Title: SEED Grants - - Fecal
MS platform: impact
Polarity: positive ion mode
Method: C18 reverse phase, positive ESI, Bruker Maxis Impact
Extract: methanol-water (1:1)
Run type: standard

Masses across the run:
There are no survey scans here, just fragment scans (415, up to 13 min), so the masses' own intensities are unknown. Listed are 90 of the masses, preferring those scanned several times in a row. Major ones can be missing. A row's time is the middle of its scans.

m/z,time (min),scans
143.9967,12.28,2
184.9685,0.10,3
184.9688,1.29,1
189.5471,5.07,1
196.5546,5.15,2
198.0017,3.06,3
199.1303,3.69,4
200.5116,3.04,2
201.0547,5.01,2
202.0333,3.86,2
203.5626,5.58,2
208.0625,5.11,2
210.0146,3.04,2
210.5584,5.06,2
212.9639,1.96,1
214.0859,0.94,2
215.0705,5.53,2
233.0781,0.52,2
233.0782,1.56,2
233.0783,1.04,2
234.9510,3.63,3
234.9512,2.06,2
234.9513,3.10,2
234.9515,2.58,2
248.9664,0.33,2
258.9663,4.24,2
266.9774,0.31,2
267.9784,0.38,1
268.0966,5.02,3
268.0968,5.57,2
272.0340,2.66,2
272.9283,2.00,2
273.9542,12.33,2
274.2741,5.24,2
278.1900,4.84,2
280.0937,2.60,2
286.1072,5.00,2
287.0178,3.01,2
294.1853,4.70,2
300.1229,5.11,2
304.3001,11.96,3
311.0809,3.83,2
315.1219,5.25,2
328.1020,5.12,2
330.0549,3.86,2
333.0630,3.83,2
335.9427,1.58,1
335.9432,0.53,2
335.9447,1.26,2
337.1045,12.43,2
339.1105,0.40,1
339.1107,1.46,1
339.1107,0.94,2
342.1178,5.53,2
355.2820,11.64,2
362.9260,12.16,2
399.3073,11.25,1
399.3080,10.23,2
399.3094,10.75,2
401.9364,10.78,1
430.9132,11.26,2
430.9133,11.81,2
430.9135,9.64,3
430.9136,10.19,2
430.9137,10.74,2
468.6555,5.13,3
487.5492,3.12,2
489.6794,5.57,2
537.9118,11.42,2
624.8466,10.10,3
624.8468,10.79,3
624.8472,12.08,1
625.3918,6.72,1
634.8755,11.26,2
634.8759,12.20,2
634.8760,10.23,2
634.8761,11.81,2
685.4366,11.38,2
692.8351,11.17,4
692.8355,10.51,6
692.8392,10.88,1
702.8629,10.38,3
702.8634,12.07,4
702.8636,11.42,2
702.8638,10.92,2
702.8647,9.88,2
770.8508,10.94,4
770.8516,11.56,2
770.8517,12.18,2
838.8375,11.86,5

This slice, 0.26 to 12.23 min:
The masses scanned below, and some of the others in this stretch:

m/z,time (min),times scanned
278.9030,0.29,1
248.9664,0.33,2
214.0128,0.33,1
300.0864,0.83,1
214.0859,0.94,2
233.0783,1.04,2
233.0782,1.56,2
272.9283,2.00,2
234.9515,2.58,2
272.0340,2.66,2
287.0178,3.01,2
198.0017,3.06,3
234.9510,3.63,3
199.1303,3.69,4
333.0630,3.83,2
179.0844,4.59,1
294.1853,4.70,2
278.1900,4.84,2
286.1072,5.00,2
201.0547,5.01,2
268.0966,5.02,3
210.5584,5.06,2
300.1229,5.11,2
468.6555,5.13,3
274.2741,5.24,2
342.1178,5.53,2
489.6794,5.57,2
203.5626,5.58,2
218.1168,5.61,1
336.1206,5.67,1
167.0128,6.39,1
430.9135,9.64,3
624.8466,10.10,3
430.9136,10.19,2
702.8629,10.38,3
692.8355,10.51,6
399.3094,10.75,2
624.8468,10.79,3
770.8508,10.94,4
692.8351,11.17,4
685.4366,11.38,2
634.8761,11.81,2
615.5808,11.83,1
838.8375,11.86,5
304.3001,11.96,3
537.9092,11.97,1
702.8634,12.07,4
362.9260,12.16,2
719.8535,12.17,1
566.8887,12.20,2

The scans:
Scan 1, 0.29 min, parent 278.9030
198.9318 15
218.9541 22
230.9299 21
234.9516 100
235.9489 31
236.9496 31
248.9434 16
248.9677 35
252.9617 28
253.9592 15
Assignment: Reads as inorganic or metal-containing ion.

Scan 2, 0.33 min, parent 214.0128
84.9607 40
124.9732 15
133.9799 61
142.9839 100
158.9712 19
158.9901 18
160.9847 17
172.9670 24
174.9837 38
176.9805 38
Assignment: Reads as inorganic or metal-containing ion.

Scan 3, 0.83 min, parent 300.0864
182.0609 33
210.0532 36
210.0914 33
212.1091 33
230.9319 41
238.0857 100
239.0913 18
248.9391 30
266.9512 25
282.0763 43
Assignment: Likely formula C16H13NO5 ([M+H]+, ion C16H14NO5+).
Peaks:
  182.0609 C12H8NO+
  210.0914 C14H12NO+ loss of C2H2O4
  212.1091 C14H14NO+ loss of C2O4
  238.0857 C15H12NO2+ loss of CH2O3
  282.0763 C16H12NO4+ loss of H2O

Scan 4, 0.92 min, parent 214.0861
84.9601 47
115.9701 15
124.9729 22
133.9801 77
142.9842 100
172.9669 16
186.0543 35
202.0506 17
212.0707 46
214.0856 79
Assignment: Probably not a sample metabolite as such: calcium adduct ion, CaC7H19O3Na+.

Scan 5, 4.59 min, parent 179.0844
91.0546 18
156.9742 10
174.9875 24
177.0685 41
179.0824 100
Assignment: The ion is C14H11+.

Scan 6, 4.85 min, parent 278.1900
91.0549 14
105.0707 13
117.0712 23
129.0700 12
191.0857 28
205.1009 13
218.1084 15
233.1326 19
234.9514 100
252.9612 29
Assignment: The ion is C20H24N+. Much of the strong signal is not assigned to this ion.

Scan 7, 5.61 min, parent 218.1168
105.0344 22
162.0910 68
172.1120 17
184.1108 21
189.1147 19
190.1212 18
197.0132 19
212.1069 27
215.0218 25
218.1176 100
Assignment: Likely formula C13H15NO2 ([M+H]+, ion C13H16NO2+).
Peaks:
  105.0344 C7H5O+
  162.0910 C10H12NO+ loss of C3H4O
  172.1120 C12H14N+ loss of CH2O2
  190.1212 C12H16NO+ loss of CO
  218.1176 precursor

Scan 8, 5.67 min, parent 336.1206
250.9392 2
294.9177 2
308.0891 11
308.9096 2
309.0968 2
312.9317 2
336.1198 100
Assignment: Likely Coumarin 314, CCOC(=O)c1cc2cc3c4c(c2oc1=O)CCCN4CCC3 (C18H19NO4, [M+Na]+).
Peaks:
  308.0891 C16H15NNaO4+ loss of C2H4
  336.1198 precursor
Ranked candidates for C18H19NO4 [M+Na]+:
  Coumarin 314, CCOC(=O)c1cc2cc3c4c(c2oc1=O)CCCN4CCC3 0.74
  something else 0.26

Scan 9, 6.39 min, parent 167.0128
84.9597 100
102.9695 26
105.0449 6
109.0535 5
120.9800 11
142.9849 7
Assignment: Reads as inorganic or metal-containing ion.

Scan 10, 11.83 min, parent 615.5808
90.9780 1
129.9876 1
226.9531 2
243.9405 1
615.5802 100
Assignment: Reads as inorganic or metal-containing ion.

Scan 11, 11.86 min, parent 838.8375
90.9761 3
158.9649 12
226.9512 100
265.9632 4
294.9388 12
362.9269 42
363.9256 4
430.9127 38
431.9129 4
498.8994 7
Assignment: Reads as salt cluster ion.

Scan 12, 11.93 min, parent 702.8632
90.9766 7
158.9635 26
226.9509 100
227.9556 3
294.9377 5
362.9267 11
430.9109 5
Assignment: Reads as salt cluster ion.

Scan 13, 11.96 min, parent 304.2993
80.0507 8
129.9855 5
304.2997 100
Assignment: Cetylpyridinium, CCCCCCCCCCCCCCCC[n+]1ccccc1 or a close isomer (C21H38N, [M]+). Class: Pyridines and derivatives.
Peaks:
  80.0507 C5H6N+
  304.2997 precursor

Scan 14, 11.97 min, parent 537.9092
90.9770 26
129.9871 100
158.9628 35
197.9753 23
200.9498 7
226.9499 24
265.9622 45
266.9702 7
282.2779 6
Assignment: Reads as inorganic or metal-containing ion.

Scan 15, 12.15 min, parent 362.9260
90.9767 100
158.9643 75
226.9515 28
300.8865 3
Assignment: Reads as salt cluster ion.

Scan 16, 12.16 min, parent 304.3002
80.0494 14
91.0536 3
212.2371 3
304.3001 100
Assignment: Tentatively Cetylpyridinium, CCCCCCCCCCCCCCCC[n+]1ccccc1 or a related isomer (C21H38N, [M]+). Class: Pyridines and derivatives.
Peaks:
  80.0494 C5H6N+
  91.0536 C7H7+
  212.2371 C14H30N+ loss of C7H8
  304.3001 precursor

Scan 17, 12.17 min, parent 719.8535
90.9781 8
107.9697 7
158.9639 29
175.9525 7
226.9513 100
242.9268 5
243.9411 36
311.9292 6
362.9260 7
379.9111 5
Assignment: Probably not a sample metabolite as such: salt cluster ion, C9H9NO21Na11+.

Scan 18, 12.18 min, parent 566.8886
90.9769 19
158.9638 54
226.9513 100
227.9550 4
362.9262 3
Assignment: Reads as salt cluster ion.

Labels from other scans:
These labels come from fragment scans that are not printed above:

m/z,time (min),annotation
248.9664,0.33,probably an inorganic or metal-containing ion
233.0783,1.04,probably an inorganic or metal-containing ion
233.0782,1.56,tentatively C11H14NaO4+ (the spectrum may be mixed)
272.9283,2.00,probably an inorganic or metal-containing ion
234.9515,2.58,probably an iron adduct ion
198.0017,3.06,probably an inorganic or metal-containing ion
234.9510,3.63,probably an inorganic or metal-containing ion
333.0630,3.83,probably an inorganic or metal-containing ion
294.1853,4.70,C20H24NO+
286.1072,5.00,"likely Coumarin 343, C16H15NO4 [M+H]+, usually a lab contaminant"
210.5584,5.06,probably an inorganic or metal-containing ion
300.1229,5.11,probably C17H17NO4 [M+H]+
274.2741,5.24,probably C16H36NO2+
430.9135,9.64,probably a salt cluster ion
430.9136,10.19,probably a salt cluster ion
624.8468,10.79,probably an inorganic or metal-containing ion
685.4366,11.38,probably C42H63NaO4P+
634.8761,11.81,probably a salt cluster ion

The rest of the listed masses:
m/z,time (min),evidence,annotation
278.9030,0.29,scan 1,probably an inorganic or metal-containing ion
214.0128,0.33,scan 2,probably an inorganic or metal-containing ion
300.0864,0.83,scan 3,probably C16H13NO5 [M+H]+
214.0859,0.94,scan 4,probably a calcium adduct ion
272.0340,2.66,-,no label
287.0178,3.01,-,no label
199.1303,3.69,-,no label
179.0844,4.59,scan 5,probably C14H11+
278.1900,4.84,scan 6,probably C20H24N+ (the spectrum may be mixed)
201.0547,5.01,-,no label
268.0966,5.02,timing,"probably [M+H-H2O]+ of the molecule that gives 286.1072 (likely Coumarin 343), usually a lab contaminant"
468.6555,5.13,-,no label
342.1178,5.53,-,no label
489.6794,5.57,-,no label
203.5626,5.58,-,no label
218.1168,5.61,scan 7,probably C13H15NO2 [M+H]+
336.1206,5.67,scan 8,"likely Coumarin 314, C18H19NO4 [M+Na]+, usually a lab contaminant"
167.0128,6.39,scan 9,probably an inorganic or metal-containing ion
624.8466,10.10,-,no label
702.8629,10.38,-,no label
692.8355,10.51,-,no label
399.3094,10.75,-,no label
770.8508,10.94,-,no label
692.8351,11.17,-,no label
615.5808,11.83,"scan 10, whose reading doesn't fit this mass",no label
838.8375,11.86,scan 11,probably a salt cluster ion
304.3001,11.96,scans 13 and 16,"Cetylpyridinium or an isomer, C21H38N [M]+, usually a lab contaminant"
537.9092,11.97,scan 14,probably an inorganic or metal-containing ion
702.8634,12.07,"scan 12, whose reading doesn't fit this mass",no label
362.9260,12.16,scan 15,probably a salt cluster ion
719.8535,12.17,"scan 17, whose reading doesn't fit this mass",no label
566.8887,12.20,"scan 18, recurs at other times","probably a salt cluster ion (perhaps background, or a peak's tail)"

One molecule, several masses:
- At 5.00 min, 2 masses probably come from one molecule, likely Coumarin 343 (C16H15NO4), usually a lab contaminant: 286.1072 [M+H]+ and 268.0966 [M+H-H2O]+.